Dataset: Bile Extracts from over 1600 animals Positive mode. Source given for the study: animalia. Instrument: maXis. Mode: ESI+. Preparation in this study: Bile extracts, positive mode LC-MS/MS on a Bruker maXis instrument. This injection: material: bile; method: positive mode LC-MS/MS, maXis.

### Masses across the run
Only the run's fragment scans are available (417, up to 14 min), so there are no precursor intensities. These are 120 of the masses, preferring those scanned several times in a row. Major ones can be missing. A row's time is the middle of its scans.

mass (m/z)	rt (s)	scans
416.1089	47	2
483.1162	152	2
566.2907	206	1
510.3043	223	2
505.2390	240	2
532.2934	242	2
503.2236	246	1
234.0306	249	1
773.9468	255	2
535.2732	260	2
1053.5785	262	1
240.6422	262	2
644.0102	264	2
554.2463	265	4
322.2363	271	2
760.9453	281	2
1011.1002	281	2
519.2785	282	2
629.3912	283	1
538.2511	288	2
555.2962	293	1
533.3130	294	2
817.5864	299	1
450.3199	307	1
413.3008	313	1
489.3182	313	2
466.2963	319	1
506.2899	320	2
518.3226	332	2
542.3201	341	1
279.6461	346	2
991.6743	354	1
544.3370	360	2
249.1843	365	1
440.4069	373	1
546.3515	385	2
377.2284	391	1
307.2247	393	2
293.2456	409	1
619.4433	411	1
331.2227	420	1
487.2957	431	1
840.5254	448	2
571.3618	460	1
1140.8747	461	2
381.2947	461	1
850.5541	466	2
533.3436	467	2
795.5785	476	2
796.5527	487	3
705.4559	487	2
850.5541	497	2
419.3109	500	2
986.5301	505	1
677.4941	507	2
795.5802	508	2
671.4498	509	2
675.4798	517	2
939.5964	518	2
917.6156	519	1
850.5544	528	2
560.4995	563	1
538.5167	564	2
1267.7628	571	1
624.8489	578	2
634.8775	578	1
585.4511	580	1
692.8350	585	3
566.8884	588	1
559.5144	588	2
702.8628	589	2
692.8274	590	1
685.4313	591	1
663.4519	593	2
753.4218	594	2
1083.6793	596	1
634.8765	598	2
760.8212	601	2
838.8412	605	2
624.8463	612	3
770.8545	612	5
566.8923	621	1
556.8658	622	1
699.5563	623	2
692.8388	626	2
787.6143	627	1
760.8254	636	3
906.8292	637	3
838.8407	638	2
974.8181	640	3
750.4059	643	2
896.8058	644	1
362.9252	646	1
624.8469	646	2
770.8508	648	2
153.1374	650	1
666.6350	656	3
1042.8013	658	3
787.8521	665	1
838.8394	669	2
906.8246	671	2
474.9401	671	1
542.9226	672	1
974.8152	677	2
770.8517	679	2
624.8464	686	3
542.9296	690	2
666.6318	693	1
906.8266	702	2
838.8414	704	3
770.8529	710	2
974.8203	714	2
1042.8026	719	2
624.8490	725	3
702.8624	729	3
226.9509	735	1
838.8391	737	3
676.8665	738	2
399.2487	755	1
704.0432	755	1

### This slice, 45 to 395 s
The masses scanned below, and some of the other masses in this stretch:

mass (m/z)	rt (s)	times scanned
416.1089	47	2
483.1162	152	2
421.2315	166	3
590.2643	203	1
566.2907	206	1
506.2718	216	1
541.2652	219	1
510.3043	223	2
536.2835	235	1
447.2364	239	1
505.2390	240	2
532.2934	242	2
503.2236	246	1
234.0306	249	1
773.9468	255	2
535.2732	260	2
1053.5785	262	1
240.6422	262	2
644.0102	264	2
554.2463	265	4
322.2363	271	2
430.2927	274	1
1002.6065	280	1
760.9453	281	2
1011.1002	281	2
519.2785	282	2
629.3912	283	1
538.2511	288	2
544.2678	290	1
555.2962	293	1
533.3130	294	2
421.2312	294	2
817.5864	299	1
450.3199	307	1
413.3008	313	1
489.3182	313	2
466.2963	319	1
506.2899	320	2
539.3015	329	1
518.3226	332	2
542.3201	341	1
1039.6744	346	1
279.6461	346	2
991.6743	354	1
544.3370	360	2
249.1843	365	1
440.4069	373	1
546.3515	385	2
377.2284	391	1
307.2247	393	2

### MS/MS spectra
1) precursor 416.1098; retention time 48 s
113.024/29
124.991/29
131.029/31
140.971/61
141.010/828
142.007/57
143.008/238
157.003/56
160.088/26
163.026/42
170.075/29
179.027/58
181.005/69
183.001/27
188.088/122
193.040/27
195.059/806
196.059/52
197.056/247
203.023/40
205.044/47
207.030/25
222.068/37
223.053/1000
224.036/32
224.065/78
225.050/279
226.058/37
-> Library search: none. Candidate ion formulas, none certain: C16H22N3O8S+ 0.22.

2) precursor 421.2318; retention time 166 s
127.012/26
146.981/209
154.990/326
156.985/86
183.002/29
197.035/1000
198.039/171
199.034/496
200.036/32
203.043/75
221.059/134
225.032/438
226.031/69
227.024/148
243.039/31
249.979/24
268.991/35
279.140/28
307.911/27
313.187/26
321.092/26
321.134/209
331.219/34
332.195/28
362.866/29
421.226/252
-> The ion is C18H39NaO7P+. This scan alone may not settle the call.

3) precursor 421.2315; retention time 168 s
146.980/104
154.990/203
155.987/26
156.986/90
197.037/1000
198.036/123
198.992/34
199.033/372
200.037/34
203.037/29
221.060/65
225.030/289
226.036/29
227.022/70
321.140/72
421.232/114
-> The ion is C18H39NaO7P+. This scan alone may not settle the call.

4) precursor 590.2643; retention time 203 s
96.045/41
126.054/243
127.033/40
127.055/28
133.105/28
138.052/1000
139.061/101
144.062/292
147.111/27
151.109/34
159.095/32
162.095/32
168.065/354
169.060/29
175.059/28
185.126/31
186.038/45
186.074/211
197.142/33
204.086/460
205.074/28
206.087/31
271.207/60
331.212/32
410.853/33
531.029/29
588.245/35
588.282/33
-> The ion is C27H44NO11S+. (p = 0.92). Likely class: Steroids and steroid derivatives.
Fragment ions:
- m/z 96.045 C5H6NO+
- m/z 126.054 C6H8NO2+
- m/z 139.061 C4H11O5+
- m/z 168.065 C8H10NO3+
- m/z 186.074 C8H12NO4+
- m/z 204.086 C8H14NO5+

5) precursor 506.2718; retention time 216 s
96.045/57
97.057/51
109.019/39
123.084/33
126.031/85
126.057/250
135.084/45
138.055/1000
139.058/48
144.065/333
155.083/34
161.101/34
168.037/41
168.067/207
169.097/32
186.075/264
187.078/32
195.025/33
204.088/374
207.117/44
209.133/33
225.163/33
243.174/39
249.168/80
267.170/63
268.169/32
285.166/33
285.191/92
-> Best ion formula, uncertain: C27H40NO8+. (p = 0.80).
Fragment ions:
- m/z 96.045 C5H6NO+
- m/z 138.055 C7H8NO2+
- m/z 144.065 C6H10NO3+
- m/z 168.067 C8H10NO3+
- m/z 186.075 C8H12NO4+
- m/z 207.117 C16H15+
- m/z 249.168 C12H25O5+

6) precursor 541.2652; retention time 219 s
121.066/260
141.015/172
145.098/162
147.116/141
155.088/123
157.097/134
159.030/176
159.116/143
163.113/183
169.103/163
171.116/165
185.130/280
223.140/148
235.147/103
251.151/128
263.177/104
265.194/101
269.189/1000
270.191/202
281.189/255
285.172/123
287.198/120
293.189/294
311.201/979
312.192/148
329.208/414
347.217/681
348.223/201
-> C27H41O11+; most likely C27H40O11 as [M+H]+. No structure assigned. (p = 0.94). Likely class: Steroids and steroid derivatives.
Fragment ions:
- m/z 147.116 C11H15+
- m/z 159.030 C6H7O5+
- m/z 159.116 C12H15+
- m/z 163.113 C11H15O+
- m/z 171.116 C13H15+
- m/z 235.147 C18H19+
- m/z 263.177 C20H23+
- m/z 265.194 C20H25+
- m/z 269.189 C19H25O+
- m/z 281.189 C20H25O+
- m/z 287.198 C19H27O2+
- m/z 293.189 C21H25O+
- m/z 311.201 C21H27O2+
- m/z 329.208 C21H29O3+

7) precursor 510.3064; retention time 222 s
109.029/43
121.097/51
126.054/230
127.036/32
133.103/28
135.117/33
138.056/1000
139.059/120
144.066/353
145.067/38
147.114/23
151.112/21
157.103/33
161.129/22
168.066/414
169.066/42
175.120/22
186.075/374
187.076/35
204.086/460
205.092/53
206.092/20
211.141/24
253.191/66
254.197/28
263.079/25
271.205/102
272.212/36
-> Best ion formula, uncertain: C27H44NO8+. (p = 0.67).
Fragment ions:
- m/z 109.029 C6H5O2+
- m/z 126.054 C6H8NO2+
- m/z 138.056 C7H8NO2+
- m/z 144.066 C6H10NO3+
- m/z 168.066 C8H10NO3+
- m/z 186.075 C8H12NO4+
- m/z 204.086 C8H14NO5+
- m/z 271.205 C19H27O+

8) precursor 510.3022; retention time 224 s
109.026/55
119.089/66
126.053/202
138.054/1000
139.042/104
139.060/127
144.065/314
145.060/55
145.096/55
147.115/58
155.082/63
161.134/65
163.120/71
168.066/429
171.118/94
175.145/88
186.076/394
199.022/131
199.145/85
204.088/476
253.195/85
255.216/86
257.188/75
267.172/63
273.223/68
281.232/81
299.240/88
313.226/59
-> Best ion formula, uncertain: C27H44NO8+. (p = 0.55).
Fragment ions:
- m/z 126.053 C6H8NO2+
- m/z 138.054 C7H8NO2+
- m/z 144.065 C6H10NO3+
- m/z 168.066 C8H10NO3+
- m/z 186.076 C8H12NO4+
- m/z 199.022 C8H7O6+
- m/z 204.088 C8H14NO5+
- m/z 253.195 C19H25+
- m/z 257.188 C18H25O+
- m/z 267.172 C19H23O+
- m/z 273.223 C19H29O+

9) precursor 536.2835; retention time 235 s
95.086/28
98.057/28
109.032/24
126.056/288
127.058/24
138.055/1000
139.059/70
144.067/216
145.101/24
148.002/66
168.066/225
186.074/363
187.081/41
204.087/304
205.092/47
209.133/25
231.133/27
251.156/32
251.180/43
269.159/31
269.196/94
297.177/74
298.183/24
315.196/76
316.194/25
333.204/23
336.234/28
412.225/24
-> Best ion formula, uncertain: C28H42NO9+. (p = 0.80).
Fragment ions:
- m/z 126.056 C6H8NO2+
- m/z 138.055 C7H8NO2+
- m/z 168.066 C8H10NO3+
- m/z 204.087 C8H14NO5+
- m/z 251.180 C19H23+
- m/z 315.196 C20H27O3+

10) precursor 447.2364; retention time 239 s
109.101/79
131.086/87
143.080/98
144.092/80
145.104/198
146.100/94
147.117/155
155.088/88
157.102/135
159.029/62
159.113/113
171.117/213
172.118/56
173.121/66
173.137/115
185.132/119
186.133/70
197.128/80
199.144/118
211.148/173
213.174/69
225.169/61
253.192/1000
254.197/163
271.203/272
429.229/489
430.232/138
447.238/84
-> The ion is C25H35O7+. (p = 0.91). Likely class: Steroids and steroid derivatives.
Fragment ions:
- m/z 109.101 C8H13+
- m/z 131.086 C10H11+
- m/z 147.117 C11H15+
- m/z 157.102 C12H13+
- m/z 159.029 C6H7O5+
- m/z 171.117 C13H15+
- m/z 185.132 C14H17+
- m/z 211.148 C16H19+
- m/z 253.192 C19H25+
- m/z 271.203 C19H27O+
- m/z 429.229 C25H33O6+
- m/z 447.238 C25H35O7+ (precursor)

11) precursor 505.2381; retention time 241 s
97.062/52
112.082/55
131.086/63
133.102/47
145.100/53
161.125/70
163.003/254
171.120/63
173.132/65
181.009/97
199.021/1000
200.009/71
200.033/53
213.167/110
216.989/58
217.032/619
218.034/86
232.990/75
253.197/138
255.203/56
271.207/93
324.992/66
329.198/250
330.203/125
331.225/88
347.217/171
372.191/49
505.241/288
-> Best ion formula, uncertain: C25H38NaO9+. (p = 0.56).
Fragment ions:
- m/z 97.062 C4H10NaO+
- m/z 131.086 C10H11+
- m/z 133.102 C10H13+
- m/z 145.100 C11H13+
- m/z 173.132 C13H17+
- m/z 181.009 C6H6NaO5+
- m/z 199.021 C6H8NaO6+
- m/z 217.032 C6H10NaO7+
- m/z 232.990 C5H6NaO9+
- m/z 271.207 C19H27O+
- m/z 347.217 C19H32NaO4+
- m/z 505.241 C25H38NaO9+ (precursor)

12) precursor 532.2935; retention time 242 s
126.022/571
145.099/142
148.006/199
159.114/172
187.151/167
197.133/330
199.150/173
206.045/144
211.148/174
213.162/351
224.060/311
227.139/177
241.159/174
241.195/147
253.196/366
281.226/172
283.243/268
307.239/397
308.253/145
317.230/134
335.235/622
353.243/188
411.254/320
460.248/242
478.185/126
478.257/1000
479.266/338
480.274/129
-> C26H46NO8S+; most likely C26H45NO8S as [M+H]+. No structure assigned. (p = 0.87). Likely class: Steroids and steroid derivatives.
Candidates for C26H45NO8S [M+H]+, with the chance of each:
- CC(CC(O)C(=O)NCCS(=O)(=O)O)C1CCC2C3C(O)CC4CC(O)CCC4(C)C3CC(O)C12C (0.45)
- CC(CC(O)C(=O)NCCS(=O)(=O)O)C1CC(O)C2C3C(O)CC4CC(O)CCC4(C)C3CCC12C (0.07)
- something else (0.48)
Fragment ions:
- m/z 126.022 C2H8NO3S+
- m/z 148.006 C4H6NO3S+
- m/z 187.151 C11H23S+
- m/z 197.133 C15H17+
- m/z 199.150 C12H23S+
- m/z 206.045 C10H8NO4+
- m/z 211.148 C16H19+
- m/z 213.162 C16H21+
- m/z 224.060 C7H14NO5S+
- m/z 241.159 C17H21O+
- m/z 241.195 C18H25+
- m/z 281.226 C21H29+
- m/z 307.239 C23H31+
- m/z 335.235 C24H31O+
- m/z 411.254 C23H39O4S+
- m/z 479.266 C23H43O8S+

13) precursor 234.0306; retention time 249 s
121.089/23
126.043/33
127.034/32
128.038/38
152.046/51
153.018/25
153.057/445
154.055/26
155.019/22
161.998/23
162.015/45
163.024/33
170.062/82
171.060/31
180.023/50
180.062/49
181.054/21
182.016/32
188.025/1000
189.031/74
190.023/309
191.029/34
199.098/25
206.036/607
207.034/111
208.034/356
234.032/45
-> C12H9ClNO2+; most likely C12H8ClNO2 as [M+H]+. No structure assigned. (p = 0.98). Likely class: Pyridines and derivatives.
Candidates for C12H8ClNO2 [M+H]+, with the chance of each:
- 6-(2-chlorophenyl)pyridine-2-carboxylic acid, O=C(O)c1cccc(-c2ccccc2Cl)n1 (0.06)
- 5-chloro-6-phenylpyridine-2-carboxylic acid, O=C(O)c1ccc(Cl)c(-c2ccccc2)n1 (0.06)
- something else (0.88)
Fragment ions:
- m/z 188.025 C11H7ClN+
- m/z 206.036 C11H9ClNO+
- m/z 234.032 C12H9ClNO2+ (precursor)

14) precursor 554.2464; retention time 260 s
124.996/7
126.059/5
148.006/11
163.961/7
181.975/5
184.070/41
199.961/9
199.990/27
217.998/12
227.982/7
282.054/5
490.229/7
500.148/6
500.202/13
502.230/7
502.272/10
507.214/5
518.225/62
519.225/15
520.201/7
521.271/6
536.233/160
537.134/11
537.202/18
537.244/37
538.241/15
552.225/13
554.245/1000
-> Best ion formula, uncertain: C29H36N3O8+. This scan alone may not settle the call. (p = 0.75).
Fragment ions:
- m/z 184.070 C7H10N3O3+
- m/z 500.202 C25H30N3O8+
- m/z 518.225 C29H32N3O6+
- m/z 536.233 C29H34N3O7+
- m/z 554.245 C29H36N3O8+ (precursor)

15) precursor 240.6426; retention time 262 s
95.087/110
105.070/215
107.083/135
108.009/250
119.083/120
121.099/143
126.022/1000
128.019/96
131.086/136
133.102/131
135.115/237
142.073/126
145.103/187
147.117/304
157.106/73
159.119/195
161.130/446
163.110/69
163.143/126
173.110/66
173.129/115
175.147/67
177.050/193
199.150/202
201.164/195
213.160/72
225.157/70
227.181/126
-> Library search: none. Formula: undetermined.

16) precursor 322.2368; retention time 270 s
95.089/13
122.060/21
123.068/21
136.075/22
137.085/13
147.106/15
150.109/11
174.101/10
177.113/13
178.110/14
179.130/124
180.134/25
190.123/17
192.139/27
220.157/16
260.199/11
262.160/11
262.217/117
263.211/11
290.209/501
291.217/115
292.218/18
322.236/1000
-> C19H32NO3+; most likely C19H31NO3 as [M+H]+. No structure assigned. (p = 0.96).
Candidates for C19H31NO3 [M+H]+, with the chance of each:
- methyl 12-(5-hydroxy-6-methyl-2-pyridinyl)dodecanoate, COC(=O)CCCCCCCCCCCc1ccc(O)c(C)n1 (0.27)
- something else (0.73)
Fragment ions:
- m/z 122.060 C7H8NO+
- m/z 136.075 C8H10NO+
- m/z 192.139 C12H18NO+
- m/z 262.217 C17H28NO+
- m/z 290.209 C18H28NO2+
- m/z 322.236 C19H32NO3+ (precursor)

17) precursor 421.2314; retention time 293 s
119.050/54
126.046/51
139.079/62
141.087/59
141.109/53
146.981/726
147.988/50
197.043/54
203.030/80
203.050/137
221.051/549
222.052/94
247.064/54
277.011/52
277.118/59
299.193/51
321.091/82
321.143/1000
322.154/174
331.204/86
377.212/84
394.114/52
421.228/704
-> [M+Na]+ of C18H39O7P, probably Tri(butoxyethyl)phosphate, CCCCOCCOP(=O)(OCCOCCCC)OCCOCCCC. (p = 0.78). Likely class: Organic phosphoric acids and derivatives.
Candidates for C18H39O7P [M+Na]+, with the chance of each:
- Tri(butoxyethyl)phosphate, CCCCOCCOP(=O)(OCCOCCCC)OCCOCCCC (0.78)
- tris[2-(2-methylpropoxy)ethyl] phosphate, CC(C)COCCOP(=O)(OCCOCC(C)C)OCCOCC(C)C (0.05)
- tris(6-hydroxyhexyl) phosphate, O=P(OCCCCCCO)(OCCCCCCO)OCCCCCCO (0.03)
- something else (0.14)
Fragment ions:
- m/z 141.087 C6H14NaO2+
- m/z 146.981 C2H5NaO4P+
- m/z 277.118 C10H23NaO5P+
- m/z 321.143 C12H27NaO6P+
- m/z 331.204 C17H32O4P+
- m/z 421.228 C18H39NaO7P+ (precursor)

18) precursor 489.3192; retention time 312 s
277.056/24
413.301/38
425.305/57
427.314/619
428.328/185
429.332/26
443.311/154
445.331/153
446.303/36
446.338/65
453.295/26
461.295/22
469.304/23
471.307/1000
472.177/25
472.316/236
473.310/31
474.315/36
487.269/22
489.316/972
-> C27H46NaO6+; most likely C27H46O6 as [M+Na]+. No structure assigned. (p = 0.94). Likely class: Steroids and steroid derivatives.
Candidates for C27H46O6 [M+Na]+, with the chance of each:
- CC(CCC(O)C(C)C(=O)O)C1CCC2C3C(O)CC4CC(O)CCC4(C)C3CC(O)C12C (0.07)
- CC(CCCC(C)(O)C(=O)O)C1CCC2C3C(O)CC4CC(O)CCC4(C)C3CC(O)C12C (0.05)
- something else (0.88)
Fragment ions:
- m/z 425.305 C26H42NaO3+
- m/z 427.314 C26H44NaO3+
- m/z 443.311 C26H44NaO4+
- m/z 445.331 C26H46NaO4+
- m/z 471.307 C27H44NaO5+
- m/z 489.316 C27H46NaO6+ (precursor)

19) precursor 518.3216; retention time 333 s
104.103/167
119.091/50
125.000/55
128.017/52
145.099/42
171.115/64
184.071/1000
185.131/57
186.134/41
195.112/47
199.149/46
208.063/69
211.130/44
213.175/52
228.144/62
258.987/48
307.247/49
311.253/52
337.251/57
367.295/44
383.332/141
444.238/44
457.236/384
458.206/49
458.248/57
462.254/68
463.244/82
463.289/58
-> C26H49NO7P+; most likely C26H48NO7P as [M+H]+. No structure assigned. (p = 0.74). Likely class: Glycerophospholipids.
Fragment ions:
- m/z 125.000 C2H6O4P+
- m/z 145.099 C11H13+
- m/z 171.115 C13H15+
- m/z 184.071 C5H15NO4P+
- m/z 185.131 C14H17+
- m/z 195.112 C8H20O3P+
- m/z 199.149 C15H19+
- m/z 367.295 C19H44O4P+

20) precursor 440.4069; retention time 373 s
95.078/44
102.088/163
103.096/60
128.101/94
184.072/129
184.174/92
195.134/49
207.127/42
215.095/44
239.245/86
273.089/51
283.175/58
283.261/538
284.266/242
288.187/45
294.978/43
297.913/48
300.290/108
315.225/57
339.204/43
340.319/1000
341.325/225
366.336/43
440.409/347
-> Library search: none. Candidate ion formulas, none certain: C27H54NO3+ 0.30.

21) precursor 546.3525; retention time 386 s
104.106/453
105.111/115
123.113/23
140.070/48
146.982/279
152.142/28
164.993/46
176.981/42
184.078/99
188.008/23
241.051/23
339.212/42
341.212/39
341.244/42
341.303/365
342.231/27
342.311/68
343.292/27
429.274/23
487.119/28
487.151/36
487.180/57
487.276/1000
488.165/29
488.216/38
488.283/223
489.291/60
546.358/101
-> Tentatively the lipid LPC 18:0 (C26H54NO7P, [M+Na]+). (p = 0.53).
Fragment ions:
- m/z 104.106 C5H14NO+
- m/z 140.070 C7H10NO2+
- m/z 146.982 C2H5NaO4P+
- m/z 341.303 C21H41O3+
- m/z 487.276 C23H45NaO7P+
- m/z 489.291 C23H47NaO7P+
- m/z 546.358 C26H54NNaO7P+ (precursor)

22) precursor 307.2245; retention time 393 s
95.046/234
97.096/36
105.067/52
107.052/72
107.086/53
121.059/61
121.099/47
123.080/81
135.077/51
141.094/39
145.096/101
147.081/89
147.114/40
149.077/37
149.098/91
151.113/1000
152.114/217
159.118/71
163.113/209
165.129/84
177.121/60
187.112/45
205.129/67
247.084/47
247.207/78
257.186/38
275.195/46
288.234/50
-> Best ion formula, uncertain: C19H31O3+. This scan alone may not settle the call.

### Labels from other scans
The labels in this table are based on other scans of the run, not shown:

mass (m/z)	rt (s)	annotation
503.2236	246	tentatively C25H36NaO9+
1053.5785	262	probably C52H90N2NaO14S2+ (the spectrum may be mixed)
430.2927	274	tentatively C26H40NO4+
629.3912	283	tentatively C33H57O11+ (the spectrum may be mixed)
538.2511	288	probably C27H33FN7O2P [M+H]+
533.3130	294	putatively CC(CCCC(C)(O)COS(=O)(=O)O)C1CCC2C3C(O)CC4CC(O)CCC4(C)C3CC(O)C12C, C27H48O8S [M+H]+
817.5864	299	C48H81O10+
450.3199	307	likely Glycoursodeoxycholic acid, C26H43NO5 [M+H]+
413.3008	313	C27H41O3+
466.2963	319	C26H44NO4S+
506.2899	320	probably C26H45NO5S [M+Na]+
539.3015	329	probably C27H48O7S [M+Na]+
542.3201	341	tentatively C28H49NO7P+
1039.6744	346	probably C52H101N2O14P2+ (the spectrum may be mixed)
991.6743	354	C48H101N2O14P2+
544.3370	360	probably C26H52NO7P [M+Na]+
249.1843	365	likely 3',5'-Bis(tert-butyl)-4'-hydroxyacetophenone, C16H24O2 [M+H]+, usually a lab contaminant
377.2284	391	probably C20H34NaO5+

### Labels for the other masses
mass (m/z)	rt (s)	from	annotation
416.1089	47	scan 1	no label
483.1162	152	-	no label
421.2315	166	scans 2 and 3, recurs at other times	probably C18H39NaO7P+ (perhaps background, or a peak's tail)
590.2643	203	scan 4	C27H44NO11S+
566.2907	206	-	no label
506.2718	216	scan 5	tentatively C27H40NO8+
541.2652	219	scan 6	probably C27H40O11 [M+H]+
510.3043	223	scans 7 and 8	tentatively C27H44NO8+
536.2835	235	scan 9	tentatively C28H42NO9+
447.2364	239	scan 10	C25H35O7+
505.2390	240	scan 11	tentatively C25H38NaO9+
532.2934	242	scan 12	probably C26H45NO8S [M+H]+
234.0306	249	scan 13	probably C12H8ClNO2 [M+H]+
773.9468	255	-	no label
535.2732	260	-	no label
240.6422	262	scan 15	no label
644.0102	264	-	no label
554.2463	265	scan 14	tentatively C29H36N3O8+
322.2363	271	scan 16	probably C19H31NO3 [M+H]+
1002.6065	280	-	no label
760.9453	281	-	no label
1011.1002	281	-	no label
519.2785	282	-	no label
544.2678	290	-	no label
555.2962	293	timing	probably [M+Na]+ of the molecule that gives 533.3130 (C27H48O8S)
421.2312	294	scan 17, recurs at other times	likely Tri(butoxyethyl)phosphate, C18H39O7P [M+Na]+, usually a lab contaminant (perhaps background, or a peak's tail)
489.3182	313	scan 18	probably C27H46O6 [M+Na]+
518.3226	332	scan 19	probably C26H48NO7P [M+H]+
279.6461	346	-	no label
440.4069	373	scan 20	no label
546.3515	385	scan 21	tentatively LPC 18:0, C26H54NO7P [M+Na]+
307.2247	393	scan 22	tentatively C19H31O3+

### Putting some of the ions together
- At 294 s, 2 masses probably come from one molecule, putatively CC(CCCC(C)(O)COS(=O)(=O)O)C1CCC2C3C(O)CC4CC(O)CCC4(C)C3CC(O)C12C (C27H48O8S): 533.3130 [M+H]+ and 555.2962 [M+Na]+.